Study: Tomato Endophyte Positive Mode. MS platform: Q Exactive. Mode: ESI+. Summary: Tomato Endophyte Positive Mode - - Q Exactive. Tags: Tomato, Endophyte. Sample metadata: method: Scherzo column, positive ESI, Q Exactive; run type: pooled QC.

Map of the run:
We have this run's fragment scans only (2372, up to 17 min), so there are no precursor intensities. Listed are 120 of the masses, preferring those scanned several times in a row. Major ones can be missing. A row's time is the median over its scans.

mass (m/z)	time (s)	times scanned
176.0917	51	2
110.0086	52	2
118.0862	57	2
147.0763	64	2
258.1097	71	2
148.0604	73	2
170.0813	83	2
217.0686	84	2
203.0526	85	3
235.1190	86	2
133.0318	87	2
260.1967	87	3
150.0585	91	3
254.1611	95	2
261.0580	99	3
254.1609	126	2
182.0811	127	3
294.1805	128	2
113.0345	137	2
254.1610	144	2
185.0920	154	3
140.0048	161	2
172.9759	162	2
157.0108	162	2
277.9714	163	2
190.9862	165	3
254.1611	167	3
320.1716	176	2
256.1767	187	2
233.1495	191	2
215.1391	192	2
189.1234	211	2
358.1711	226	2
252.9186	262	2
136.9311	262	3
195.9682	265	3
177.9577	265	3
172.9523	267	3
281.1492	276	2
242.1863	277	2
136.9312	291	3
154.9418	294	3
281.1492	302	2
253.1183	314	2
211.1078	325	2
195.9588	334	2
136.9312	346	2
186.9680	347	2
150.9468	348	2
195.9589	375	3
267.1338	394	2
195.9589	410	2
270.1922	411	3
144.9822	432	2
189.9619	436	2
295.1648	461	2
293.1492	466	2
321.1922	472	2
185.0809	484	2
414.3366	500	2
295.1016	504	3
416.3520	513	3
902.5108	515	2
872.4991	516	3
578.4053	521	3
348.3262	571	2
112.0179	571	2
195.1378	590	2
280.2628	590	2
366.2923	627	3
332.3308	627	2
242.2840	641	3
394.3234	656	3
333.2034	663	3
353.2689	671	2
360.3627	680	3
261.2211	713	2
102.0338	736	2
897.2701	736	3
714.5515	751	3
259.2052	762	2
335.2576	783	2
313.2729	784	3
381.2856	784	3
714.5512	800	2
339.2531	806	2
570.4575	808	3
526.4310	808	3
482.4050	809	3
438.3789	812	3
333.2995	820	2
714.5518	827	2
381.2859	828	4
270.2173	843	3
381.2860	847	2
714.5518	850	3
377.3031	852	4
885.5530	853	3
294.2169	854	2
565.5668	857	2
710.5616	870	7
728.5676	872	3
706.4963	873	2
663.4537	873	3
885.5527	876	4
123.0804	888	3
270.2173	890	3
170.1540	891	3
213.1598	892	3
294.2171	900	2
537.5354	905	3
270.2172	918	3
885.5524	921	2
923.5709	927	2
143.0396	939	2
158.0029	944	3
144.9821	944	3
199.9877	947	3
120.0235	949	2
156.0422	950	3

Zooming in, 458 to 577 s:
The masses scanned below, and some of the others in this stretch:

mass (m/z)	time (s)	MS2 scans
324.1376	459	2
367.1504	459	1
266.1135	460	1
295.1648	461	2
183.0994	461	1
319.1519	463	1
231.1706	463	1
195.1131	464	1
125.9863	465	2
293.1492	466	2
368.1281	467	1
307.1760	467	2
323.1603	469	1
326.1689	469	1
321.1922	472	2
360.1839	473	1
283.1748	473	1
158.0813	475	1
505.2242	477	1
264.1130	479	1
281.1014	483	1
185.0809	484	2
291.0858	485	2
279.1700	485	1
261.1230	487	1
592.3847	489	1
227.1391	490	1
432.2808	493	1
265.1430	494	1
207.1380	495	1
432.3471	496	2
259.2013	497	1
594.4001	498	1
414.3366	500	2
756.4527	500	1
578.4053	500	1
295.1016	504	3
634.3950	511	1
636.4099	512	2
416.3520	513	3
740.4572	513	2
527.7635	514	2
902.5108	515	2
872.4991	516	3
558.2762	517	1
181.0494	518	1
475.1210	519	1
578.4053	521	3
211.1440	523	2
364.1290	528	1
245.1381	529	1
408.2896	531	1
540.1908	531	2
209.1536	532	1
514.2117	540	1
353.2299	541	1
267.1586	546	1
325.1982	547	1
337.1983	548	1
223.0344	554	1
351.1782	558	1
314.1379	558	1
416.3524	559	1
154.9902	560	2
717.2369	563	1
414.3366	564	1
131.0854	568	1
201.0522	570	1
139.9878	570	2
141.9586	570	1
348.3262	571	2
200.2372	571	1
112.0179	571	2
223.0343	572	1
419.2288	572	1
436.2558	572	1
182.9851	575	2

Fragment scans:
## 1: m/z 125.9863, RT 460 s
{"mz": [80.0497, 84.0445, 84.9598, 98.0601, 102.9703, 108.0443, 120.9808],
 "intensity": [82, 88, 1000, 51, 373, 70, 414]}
Probably not a sample metabolite as such: calcium adduct ion, CaC3H4NO2+.

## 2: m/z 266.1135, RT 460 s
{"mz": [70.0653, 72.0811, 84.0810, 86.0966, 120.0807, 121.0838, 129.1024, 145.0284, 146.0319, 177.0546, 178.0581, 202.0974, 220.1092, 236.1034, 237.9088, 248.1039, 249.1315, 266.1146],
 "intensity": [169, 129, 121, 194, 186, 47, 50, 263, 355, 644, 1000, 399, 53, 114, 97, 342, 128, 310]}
Likely formula C12H15N3O4 ([M+H]+, ion C12H16N3O4+). This scan alone may not settle the call.
Peaks:
  266.1146 = C12H16N3O4+ precursor
  248.1039 = C12H14N3O3+ loss of H2O
  236.1034 = C11H14N3O3+ loss of CH2O
  220.1092 = C11H14N3O2+ loss of CH2O2
  202.0974 = C11H12N3O+ loss of CH2O2 + H2O
  177.0546 = C10H9O3+ loss of C2H7N3O
  145.0284 = C9H5O2+
  129.1024 = C6H13N2O+
  120.0807 = C8H10N+
  86.0966 = C5H12N+
  84.0810 = C5H10N+
  72.0811 = C4H10N+
  70.0653 = C4H8N+

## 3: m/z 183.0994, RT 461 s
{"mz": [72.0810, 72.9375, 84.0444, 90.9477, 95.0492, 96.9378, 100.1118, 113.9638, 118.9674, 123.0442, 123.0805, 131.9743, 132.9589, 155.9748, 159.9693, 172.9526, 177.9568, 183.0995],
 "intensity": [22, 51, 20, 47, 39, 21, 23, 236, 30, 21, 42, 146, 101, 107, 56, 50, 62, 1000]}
Tentative composition C6H11N6O+. This scan alone may not settle the call.

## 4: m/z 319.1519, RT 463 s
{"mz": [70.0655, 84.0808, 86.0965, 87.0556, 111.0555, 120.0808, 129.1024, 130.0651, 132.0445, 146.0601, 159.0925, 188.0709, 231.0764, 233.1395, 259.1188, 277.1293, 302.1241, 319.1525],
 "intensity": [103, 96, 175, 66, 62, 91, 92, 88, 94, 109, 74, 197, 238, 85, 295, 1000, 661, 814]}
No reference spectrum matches. Candidate ion formulas, none certain: C14H19N6O3+ 0.82. Top candidate: [M+H]+ of C14H18N6O3. Under C14H19N6O3+: fragment formulas: 302.1241 C14H16N5O3+, 277.1293 C13H17N4O3+, 259.1188 C13H15N4O2+, 233.1395 C12H17N4O+, 231.0764 C12H11N2O3+, 188.0709 C11H10NO2+, 159.0925 C10H11N2+, 146.0601 C9H8NO+, 132.0445 C8H6NO+, 130.0651 C9H8N+, 129.1024 C6H13N2O+, 120.0808 C8H10N+, 111.0555 C5H7N2O+, 87.0556 C3H7N2O+, 86.0965 C5H12N+, 84.0808 C5H10N+, 70.0655 C4H8N+.

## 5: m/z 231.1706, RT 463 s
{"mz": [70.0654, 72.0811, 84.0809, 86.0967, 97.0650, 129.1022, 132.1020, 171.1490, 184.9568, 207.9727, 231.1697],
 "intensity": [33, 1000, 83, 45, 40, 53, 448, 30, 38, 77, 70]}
Likely formula C11H22N2O3 ([M+H]+, ion C11H23N2O3+). Likely class: Carboxylic acids and derivatives.
Peaks:
  231.1697 = C11H23N2O3+ precursor
  132.1020 = C6H14NO2+ loss of C5H9NO
  129.1022 = C6H13N2O+
  86.0967 = C5H12N+
  84.0809 = C5H10N+
  72.0811 = C4H10N+
Structure candidates for C11H22N2O3 [M+H]+, most likely first:
  8% Valylleucine, CC(C)CC(NC(=O)C(N)C(C)C)C(=O)O
  5% ValylIsoleucine, CCC(C)C(NC(=O)C(N)C(C)C)C(=O)O
  87% not listed

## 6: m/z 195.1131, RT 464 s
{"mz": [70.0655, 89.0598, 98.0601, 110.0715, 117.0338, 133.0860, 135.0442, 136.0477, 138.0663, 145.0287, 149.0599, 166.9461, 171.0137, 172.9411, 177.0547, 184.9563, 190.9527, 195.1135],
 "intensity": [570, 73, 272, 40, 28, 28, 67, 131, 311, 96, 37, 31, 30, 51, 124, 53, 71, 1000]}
Tentatively O=C1C2CCCN2C(=O)C2CCCN12 or a related isomer (C10H14N2O2, [M+H]+).
Peaks:
  195.1135 = C10H15N2O2+ precursor
  149.0599 = C9H9O2+ loss of CH6N2
  135.0442 = C8H7O2+ loss of C2H8N2
  117.0338 = C8H5O+
  98.0601 = C5H8NO+ loss of C5H7NO
  70.0655 = C4H8N+

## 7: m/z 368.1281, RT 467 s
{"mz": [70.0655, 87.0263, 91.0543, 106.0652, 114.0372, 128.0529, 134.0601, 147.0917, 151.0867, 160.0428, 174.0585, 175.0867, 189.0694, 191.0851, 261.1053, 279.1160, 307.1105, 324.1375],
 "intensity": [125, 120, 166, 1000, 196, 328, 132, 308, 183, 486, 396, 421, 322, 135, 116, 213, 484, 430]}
Tentatively CC1(C)SC(C(NC(=O)C(N)c2ccccc2)C(=O)O)NC1C(=O)O or a related isomer (C16H21N3O5S, [M+H]+). Likely class: Carboxylic acids and derivatives.
Peaks:
  324.1375 = C15H22N3O3S+ loss of CO2
  307.1105 = C15H19N2O3S+ loss of CH3NO2
  279.1160 = C14H19N2O2S+ loss of C2H3NO3
  261.1053 = C14H17N2OS+
  175.0867 = C10H11N2O+
  174.0585 = C7H12NO2S+
  160.0428 = C6H10NO2S+
  151.0867 = C8H11N2O+
  147.0917 = C9H11N2+
  134.0601 = C8H8NO+
  128.0529 = C6H10NS+
  114.0372 = C5H8NS+
  106.0652 = C7H8N+
  91.0543 = C7H7+
  87.0263 = C4H7S+
  70.0655 = C4H8N+

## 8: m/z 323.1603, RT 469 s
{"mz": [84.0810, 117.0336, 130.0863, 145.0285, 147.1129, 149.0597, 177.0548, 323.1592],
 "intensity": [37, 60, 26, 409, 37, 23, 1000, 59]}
Level 3: related to the [M+H]+ ion of Feruloylputrescine, COc1cc(C=CC(=O)NCCCCN)ccc1O, with +C2H2O2 (+58.0055 Da). 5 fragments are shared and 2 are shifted. That gives C16H22N2O5 ([M+H]+). The formula is firmer than the structure.
Peaks:
  323.1592 = C16H23N2O5+ precursor
  177.0548 = C10H9O3+
  149.0597 = C9H9O2+
  147.1129 = C6H15N2O2+
  145.0285 = C9H5O2+
  130.0863 = C6H12NO2+
  117.0336 = C8H5O+

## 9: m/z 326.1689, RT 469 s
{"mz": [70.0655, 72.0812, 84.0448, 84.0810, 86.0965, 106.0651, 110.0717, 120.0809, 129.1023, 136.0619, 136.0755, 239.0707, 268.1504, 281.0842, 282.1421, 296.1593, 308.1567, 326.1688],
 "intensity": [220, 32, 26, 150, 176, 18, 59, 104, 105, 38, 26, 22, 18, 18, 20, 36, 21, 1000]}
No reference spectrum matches. Candidate ion formulas, none certain: C13H25N3NaO5+ 0.11. Precursor loses CH2O to 296.1593. Low-mass fragments fit 129.1023 C6H13N2O+, 120.0809 C8H10N+, 106.0651 C7H8N+, 86.0965 C5H12N+, 84.0810 C5H10N+, 84.0448 C4H6NO+, 72.0812 C4H10N+, 70.0655 C4H8N+.

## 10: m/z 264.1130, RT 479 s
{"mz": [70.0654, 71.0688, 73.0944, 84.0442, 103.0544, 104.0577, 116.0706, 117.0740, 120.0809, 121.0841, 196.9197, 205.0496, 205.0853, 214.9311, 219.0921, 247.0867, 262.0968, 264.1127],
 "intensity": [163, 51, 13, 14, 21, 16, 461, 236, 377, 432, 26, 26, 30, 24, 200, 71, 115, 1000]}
Tentative composition C16H14N3O+. This ion alone may not settle the call.

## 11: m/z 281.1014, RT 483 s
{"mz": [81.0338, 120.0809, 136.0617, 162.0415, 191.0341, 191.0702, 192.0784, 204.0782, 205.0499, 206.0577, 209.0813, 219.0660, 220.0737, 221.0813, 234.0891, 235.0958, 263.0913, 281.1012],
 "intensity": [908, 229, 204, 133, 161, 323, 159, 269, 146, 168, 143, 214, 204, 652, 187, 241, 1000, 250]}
Formula only (level 4): C14H16O6, [M+H]+.
Peaks:
  281.1012 = C14H17O6+ precursor
  263.0913 = C14H15O5+ loss of H2O
  235.0958 = C13H15O4+ loss of CH2O2
  234.0891 = C13H14O4+•
  221.0813 = C12H13O4+ loss of C2H4O2
  220.0737 = C12H12O4+•
  219.0660 = C12H11O4+ loss of C2H6O2
  209.0813 = C11H13O4+ loss of C3H4O2
  206.0577 = C11H10O4+•
  205.0499 = C11H9O4+ loss of C3H8O2
  204.0782 = C12H12O3+•
  192.0784 = C11H12O3+•
  191.0702 = C11H11O3+ loss of C3H6O3
  191.0341 = C10H7O4+ loss of C4H10O2
  81.0338 = C5H5O+

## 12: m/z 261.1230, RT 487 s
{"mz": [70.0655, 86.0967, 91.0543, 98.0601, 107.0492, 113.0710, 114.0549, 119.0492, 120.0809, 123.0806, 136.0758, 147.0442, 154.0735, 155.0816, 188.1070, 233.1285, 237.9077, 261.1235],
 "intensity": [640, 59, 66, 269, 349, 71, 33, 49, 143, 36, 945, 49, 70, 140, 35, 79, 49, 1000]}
cyclo(tyrosyl-prolyl), C14H16N2O3, [M+H]+, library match (level 2). SMILES O=C1C(Cc2ccc(O)cc2)N=C(O)C2CCCN12.
Peaks:
  261.1235 = C14H17N2O3+ precursor
  233.1285 = C13H17N2O2+ loss of CO
  188.1070 = C12H14NO+ loss of C2H3NO2
  155.0816 = C7H11N2O2+ (*C1N=C(O)C2CCCN2C1=O)
  147.0442 = C9H7O2+
  136.0758 = C8H10NO+ tyrosine immonium
  119.0492 = C8H7O+
  113.0710 = C5H9N2O+
  107.0492 = C7H7O+ hydroxybenzyl
  98.0601 = C5H8NO+
  70.0655 = C4H8N+ pyrrolinium (proline/pyrrolidine immonium)

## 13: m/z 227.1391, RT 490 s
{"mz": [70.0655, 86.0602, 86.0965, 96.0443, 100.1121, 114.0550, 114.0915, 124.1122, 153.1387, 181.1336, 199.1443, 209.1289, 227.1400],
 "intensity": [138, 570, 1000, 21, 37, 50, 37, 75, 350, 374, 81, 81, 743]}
Likely formula C11H18N2O3 ([M+H]+, ion C11H19N2O3+). Likely class: Carboxylic acids and derivatives.
Peaks:
  227.1400 = C11H19N2O3+ precursor
  209.1289 = C11H17N2O2+ loss of H2O
  199.1443 = C10H19N2O2+ loss of CO
  181.1336 = C10H17N2O+ loss of CH2O2
  153.1387 = C9H17N2+ loss of C2H2O3
  124.1122 = C8H14N+
  114.0550 = C5H8NO2+
  86.0965 = C5H12N+
  86.0602 = C4H8NO+
  70.0655 = C4H8N+
Structure candidates for C11H18N2O3 [M+H]+, most likely first:
  27% CC(C)CC1NC(=O)C2C(O)CCN2C1=O
  12% cyclo(L-Leu-L-4-Hyp), CC(C)CC1NC(=O)C2CC(O)CN2C1=O
  9% cyclo(2-Hydroxy-Pro-Leu), CC(C)CC1NC(=O)C2(O)CCCN2C1=O
  6% CCC(C)C1NC(=O)C2C(O)CCN2C1=O
  6% CC(C)CC1N=C(O)C2CCC(O)N2C1=O
  40% not listed

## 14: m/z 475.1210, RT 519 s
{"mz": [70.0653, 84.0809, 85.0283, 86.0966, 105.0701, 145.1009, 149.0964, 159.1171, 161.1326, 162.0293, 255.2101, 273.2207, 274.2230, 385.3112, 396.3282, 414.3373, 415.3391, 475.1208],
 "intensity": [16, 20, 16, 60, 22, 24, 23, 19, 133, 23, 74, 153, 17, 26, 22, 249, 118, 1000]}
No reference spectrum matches. No confident formula. Low-mass fragments fit 161.1326 C12H17+, 159.1171 C12H15+, 149.0964 C10H13O+, 145.1009 C11H13+, 105.0701 C8H9+, 86.0966 C5H12N+, 85.0283 C4H5O2+, 84.0809 C5H10N+, 70.0653 C4H8N+.

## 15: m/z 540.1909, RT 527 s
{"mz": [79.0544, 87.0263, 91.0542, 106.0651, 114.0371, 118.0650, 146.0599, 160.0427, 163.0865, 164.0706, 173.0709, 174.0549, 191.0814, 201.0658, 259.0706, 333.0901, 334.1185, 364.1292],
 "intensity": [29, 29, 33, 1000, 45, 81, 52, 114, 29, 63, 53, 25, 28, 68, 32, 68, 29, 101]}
Likely formula C26H29N5O6S ([M+H]+, ion C26H30N5O6S+). Likely class: Peptidomimetics.
Peaks:
  173.0709 = C10H9N2O+
  164.0706 = C9H10NO2+
  160.0427 = C6H10NO2S+
  146.0599 = C9H8NO+
  118.0650 = C8H8N+
  114.0371 = C5H8NS+
  106.0651 = C7H8N+

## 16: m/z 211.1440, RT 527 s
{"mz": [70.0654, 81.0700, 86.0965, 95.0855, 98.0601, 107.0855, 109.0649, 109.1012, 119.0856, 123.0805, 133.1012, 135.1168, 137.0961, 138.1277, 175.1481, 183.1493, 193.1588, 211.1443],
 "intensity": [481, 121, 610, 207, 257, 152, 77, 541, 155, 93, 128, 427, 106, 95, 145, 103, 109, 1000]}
Likely formula C11H18N2O2 ([M+H]+, ion C11H19N2O2+).
Peaks:
  211.1443 = C11H19N2O2+ precursor
  183.1493 = C10H19N2O+ loss of CO
  138.1277 = C9H16N+ loss of C2H3NO2
  137.0961 = C9H13O+ loss of C2H6N2O
  135.1168 = C10H15+ loss of CH4N2O2
  133.1012 = C10H13+ loss of CH6N2O2
  123.0805 = C8H11O+ loss of C3H8N2O
  119.0856 = C9H11+ loss of C2H8N2O2
  109.1012 = C8H13+
  109.0649 = C7H9O+
  107.0855 = C8H11+
  98.0601 = C5H8NO+
  95.0855 = C7H11+
  86.0965 = C5H12N+
  81.0700 = C6H9+
  70.0654 = C4H8N+

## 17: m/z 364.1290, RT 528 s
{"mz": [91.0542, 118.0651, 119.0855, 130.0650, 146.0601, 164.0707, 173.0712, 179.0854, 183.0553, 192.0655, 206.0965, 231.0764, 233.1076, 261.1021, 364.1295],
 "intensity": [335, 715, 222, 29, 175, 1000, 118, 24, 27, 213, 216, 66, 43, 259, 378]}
The ion is C20H18N3O4+.
Peaks:
  364.1295 = C20H18N3O4+ precursor
  261.1021 = C17H13N2O+
  233.1076 = C16H13N2+
  231.0764 = C12H11N2O3+
  206.0965 = C15H12N+
  192.0655 = C10H10NO3+
  173.0712 = C10H9N2O+
  164.0707 = C9H10NO2+
  146.0601 = C9H8NO+
  119.0855 = C9H11+
  118.0651 = C8H8N+
  91.0542 = C7H7+

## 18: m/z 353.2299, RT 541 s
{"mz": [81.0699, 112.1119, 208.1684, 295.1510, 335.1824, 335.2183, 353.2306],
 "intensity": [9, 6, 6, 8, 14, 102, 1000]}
Likely formula C18H34O5 ([M+Na]+, ion C18H34NaO5+).
Peaks:
  353.2306 = C18H34NaO5+ precursor
  335.2183 = C18H32NaO4+ loss of H2O
  295.1510 = C14H24NaO5+ loss of C4H10
  81.0699 = C6H9+

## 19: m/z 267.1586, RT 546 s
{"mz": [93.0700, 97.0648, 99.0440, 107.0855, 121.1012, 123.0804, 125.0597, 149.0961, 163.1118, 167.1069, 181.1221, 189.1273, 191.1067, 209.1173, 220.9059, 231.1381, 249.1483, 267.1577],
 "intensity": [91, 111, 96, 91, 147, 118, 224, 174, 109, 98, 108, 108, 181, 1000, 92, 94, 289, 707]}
The ion is C15H23O4+.
Peaks:
  267.1577 = C15H23O4+ precursor
  249.1483 = C15H21O3+ loss of H2O
  231.1381 = C15H19O2+ loss of 2 H2O
  209.1173 = C12H17O3+ loss of C3H6O
  191.1067 = C12H15O2+ loss of C3H8O2
  189.1273 = C13H17O+ loss of C2H6O3
  181.1221 = C11H17O2+ loss of C4H6O2
  167.1069 = C10H15O2+
  163.1118 = C11H15O+
  149.0961 = C10H13O+
  125.0597 = C7H9O2+
  123.0804 = C8H11O+
  121.1012 = C9H13+
  107.0855 = C8H11+
  99.0440 = C5H7O2+
  97.0648 = C6H9O+
  93.0700 = C7H9+

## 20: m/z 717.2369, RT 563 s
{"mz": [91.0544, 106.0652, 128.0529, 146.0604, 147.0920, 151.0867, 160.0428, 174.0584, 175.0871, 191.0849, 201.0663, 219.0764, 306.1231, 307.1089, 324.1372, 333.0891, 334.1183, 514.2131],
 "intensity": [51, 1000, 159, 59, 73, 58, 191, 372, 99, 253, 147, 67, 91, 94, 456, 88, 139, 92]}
The ion is C32H41N6O9S2+. Likely class: Carboxylic acids and derivatives.
Peaks:
  219.0764 = C11H11N2O3+
  175.0871 = C10H11N2O+
  174.0584 = C7H12NO2S+
  160.0428 = C6H10NO2S+
  151.0867 = C8H11N2O+
  147.0920 = C9H11N2+
  146.0604 = C9H8NO+
  128.0529 = C6H10NS+
  106.0652 = C7H8N+
  91.0544 = C7H7+

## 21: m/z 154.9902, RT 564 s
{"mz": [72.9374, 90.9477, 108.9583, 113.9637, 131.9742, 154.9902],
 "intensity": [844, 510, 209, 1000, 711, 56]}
Likely inorganic or metal-containing ion.

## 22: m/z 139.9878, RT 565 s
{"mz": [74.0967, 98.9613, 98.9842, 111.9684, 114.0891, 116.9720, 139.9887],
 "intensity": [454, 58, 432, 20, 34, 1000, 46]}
Likely inorganic or metal-containing ion.

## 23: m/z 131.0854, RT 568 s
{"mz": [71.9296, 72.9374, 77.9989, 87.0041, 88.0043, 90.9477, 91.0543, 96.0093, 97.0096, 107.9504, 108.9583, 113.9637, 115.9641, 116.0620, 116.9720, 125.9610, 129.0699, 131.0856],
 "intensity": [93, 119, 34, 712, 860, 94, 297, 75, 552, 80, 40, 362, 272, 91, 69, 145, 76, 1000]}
Tentative composition C10H11+. Some main peaks are unassigned, so the spectrum may be mixed.

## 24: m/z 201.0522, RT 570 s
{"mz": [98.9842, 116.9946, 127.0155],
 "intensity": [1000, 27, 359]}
Likely formula C5H13O6P ([M+H]+, ion C5H14O6P+).
Peaks:
  127.0155 = C2H8O4P+ loss of C3H6O2
  98.9842 = H4O4P+
Structure candidates for C5H13O6P [M+H]+, most likely first:
  26% 2,3-dihydroxypropyl ethyl hydrogen phosphate, CCOP(=O)(O)OCC(O)CO
  19% 1,3-dihydroxypropan-2-yl ethyl hydrogen phosphate, CCOP(=O)(O)OC(CO)CO
  55% not listed

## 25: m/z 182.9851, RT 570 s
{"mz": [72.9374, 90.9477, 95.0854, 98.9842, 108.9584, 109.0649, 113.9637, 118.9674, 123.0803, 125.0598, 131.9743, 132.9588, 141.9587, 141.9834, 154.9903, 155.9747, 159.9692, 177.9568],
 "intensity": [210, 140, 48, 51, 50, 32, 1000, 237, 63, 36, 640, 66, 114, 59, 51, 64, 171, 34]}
Likely inorganic or metal-containing ion.

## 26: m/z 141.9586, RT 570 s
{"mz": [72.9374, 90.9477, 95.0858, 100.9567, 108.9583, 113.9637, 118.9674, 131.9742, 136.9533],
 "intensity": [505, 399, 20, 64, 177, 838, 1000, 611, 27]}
Likely inorganic or metal-containing ion.

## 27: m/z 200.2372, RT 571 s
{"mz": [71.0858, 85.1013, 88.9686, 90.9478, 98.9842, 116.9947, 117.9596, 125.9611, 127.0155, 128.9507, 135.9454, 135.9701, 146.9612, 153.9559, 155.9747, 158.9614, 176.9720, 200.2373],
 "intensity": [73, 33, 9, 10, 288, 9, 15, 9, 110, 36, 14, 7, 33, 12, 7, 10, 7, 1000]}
Tentative composition C13H30N+.

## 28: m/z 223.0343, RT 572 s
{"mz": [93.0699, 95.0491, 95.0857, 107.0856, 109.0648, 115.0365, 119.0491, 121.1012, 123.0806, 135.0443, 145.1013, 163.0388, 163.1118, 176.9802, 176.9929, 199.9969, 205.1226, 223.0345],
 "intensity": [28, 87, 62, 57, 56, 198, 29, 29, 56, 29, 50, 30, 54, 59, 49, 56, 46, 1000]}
Appears at about the same time as scan 24, and together they fit one molecule, C5H13O6P, as [M+H]+ there and [M+Na]+ here. So this ion is probably C5H13NaO6P+.

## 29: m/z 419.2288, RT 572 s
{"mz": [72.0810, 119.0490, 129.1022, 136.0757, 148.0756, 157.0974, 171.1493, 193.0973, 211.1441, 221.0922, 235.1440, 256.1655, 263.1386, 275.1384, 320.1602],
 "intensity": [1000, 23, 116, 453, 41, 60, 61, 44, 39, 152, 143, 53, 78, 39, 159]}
Likely formula C21H30N4O5 ([M+H]+, ion C21H31N4O5+).
Peaks:
  320.1602 = C16H22N3O4+ loss of C5H9NO
  263.1386 = C14H19N2O3+
  256.1655 = C12H22N3O3+
  235.1440 = C13H19N2O2+
  221.0922 = C11H13N2O3+
  193.0973 = C10H13N2O2+
  171.1493 = C9H19N2O+
  157.0974 = C7H13N2O2+
  148.0756 = C9H10NO+
  136.0757 = C8H10NO+
  129.1022 = C6H13N2O+
  72.0810 = C4H10N+
Structure candidates for C21H30N4O5 [M+H]+, most likely first:
  17% CC(C)C1NC(=O)CNC(=O)C(Cc2ccc(O)cc2)NC(=O)C(C(C)C)NC1=O (in silico)
  7% CC(C)C1NC(=O)C(Cc2ccc(O)cc2)NC(=O)CNC(=O)C(C(C)C)NC1=O (in silico)
  76% not listed

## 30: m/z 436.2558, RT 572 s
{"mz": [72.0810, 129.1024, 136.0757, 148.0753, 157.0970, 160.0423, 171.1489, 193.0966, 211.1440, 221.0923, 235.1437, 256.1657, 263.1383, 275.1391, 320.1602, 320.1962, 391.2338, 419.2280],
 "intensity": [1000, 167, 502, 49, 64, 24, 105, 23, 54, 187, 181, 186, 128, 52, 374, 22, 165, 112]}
Elutes with scan 29, and the two masses fit one molecule, C21H30N4O5, as [M+H]+ there and [M+NH4]+ here. That would make the ion C21H34N5O5+.
Peaks:
  419.2280 = C21H31N4O5+ loss of NH3
  391.2338 = C20H31N4O4+ loss of CH3NO
  320.1602 = C16H22N3O4+
  275.1391 = C15H19N2O3+
  263.1383 = C14H19N2O3+
  256.1657 = C12H22N3O3+
  235.1437 = C13H19N2O2+
  221.0923 = C11H13N2O3+
  211.1440 = C11H19N2O2+
  171.1489 = C9H19N2O+
  157.0970 = C7H13N2O2+
  148.0753 = C9H10NO+
  136.0757 = C8H10NO+
  129.1024 = C6H13N2O+
  72.0810 = C4H10N+
Structure candidates for C21H30N4O5 [M+NH4]+, most likely first:
  17% CC(C)C1NC(=O)CNC(=O)C(Cc2ccc(O)cc2)NC(=O)C(C(C)C)NC1=O (in silico)
  4% CC(C)C1NC(=O)C(Cc2ccc(O)cc2)NC(=O)CNC(=O)C(C(C)C)NC1=O (in silico)
  79% not listed

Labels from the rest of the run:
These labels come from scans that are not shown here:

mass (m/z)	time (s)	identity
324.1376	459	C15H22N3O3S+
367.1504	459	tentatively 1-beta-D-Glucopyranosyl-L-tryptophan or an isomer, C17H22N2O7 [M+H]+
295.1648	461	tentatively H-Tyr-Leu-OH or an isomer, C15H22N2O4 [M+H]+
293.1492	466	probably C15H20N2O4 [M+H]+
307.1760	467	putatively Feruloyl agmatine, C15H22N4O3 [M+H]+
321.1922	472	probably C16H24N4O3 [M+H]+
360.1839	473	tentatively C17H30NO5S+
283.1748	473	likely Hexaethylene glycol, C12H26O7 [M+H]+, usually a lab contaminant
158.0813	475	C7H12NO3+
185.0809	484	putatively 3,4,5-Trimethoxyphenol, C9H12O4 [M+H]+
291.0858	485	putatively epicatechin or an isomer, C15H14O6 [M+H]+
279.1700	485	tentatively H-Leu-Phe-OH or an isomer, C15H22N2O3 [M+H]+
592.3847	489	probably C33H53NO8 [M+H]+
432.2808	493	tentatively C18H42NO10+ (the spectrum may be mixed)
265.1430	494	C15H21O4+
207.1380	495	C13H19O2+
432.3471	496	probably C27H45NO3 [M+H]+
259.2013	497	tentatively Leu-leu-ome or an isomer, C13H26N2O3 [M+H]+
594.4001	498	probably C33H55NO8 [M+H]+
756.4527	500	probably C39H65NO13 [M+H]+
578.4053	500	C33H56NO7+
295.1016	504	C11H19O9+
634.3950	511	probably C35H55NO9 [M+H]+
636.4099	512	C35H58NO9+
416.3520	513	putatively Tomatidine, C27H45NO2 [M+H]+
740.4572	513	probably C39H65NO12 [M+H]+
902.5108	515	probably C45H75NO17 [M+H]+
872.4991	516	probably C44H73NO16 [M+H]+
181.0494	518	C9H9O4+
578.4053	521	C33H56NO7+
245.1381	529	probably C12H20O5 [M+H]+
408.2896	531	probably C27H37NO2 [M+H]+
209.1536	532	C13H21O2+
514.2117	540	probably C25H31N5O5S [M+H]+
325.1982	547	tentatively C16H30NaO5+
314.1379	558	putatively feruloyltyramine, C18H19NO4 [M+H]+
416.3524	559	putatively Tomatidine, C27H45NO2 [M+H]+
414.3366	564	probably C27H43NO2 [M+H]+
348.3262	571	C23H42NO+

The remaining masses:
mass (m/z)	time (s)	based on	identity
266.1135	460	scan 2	probably C12H15N3O4 [M+H]+
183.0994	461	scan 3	tentatively C6H11N6O+
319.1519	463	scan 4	unknown
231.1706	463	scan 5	probably C11H22N2O3 [M+H]+
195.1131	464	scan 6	tentatively O=C1C2CCCN2C(=O)C2CCCN12 or an isomer, C10H14N2O2 [M+H]+
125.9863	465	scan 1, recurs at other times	probably a calcium adduct ion (perhaps background, or a peak's tail)
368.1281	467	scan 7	tentatively CC1(C)SC(C(NC(=O)C(N)c2ccccc2)C(=O)O)NC1C(=O)O or an isomer, C16H21N3O5S [M+H]+
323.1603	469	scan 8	probably C16H22N2O5 [M+H]+
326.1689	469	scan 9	unknown
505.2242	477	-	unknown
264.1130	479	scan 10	tentatively C16H14N3O+
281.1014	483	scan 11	probably C14H16O6 [M+H]+
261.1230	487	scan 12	putatively cyclo(tyrosyl-prolyl), C14H16N2O3 [M+H]+
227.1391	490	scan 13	probably C11H18N2O3 [M+H]+
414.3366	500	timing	probably [M+H-H2O]+ of the molecule that gives 432.3471 (C27H45NO3)
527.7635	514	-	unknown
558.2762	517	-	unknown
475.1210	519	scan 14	unknown
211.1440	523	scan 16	probably C11H18N2O2 [M+H]+
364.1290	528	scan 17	C20H18N3O4+
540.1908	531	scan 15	probably C26H29N5O6S [M+H]+
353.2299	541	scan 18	probably C18H34O5 [M+Na]+
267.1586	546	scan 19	C15H23O4+
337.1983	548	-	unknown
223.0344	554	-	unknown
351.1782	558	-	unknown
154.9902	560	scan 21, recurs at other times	probably an inorganic or metal-containing ion (perhaps background, or a peak's tail)
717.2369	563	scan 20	C32H41N6O9S2+
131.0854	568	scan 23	tentatively C10H11+ (the spectrum may be mixed)
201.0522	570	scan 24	probably C5H13O6P [M+H]+
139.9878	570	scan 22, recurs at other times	probably an inorganic or metal-containing ion (perhaps background, or a peak's tail)
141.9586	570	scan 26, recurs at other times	probably an inorganic or metal-containing ion (perhaps background, or a peak's tail)
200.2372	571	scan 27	tentatively C13H30N+
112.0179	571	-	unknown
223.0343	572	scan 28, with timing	probably [M+Na]+ of the molecule that gives 201.0522 (C5H13O6P)
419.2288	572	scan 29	probably C21H30N4O5 [M+H]+
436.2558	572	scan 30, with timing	probably [M+NH4]+ of the molecule that gives 419.2288 (C21H30N4O5)
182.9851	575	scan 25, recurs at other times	probably an inorganic or metal-containing ion (perhaps background, or a peak's tail)

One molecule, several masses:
- At 496 s, 2 masses probably come from one molecule, C27H45NO3: 432.3471 [M+H]+ and 414.3366 [M+H-H2O]+.
- At 570 s, 2 masses probably come from one molecule, C5H13O6P: 201.0522 [M+H]+ and 223.0343 [M+Na]+.
- At 572 s, 2 masses probably come from one molecule, C21H30N4O5: 419.2288 [M+H]+ and 436.2558 [M+NH4]+.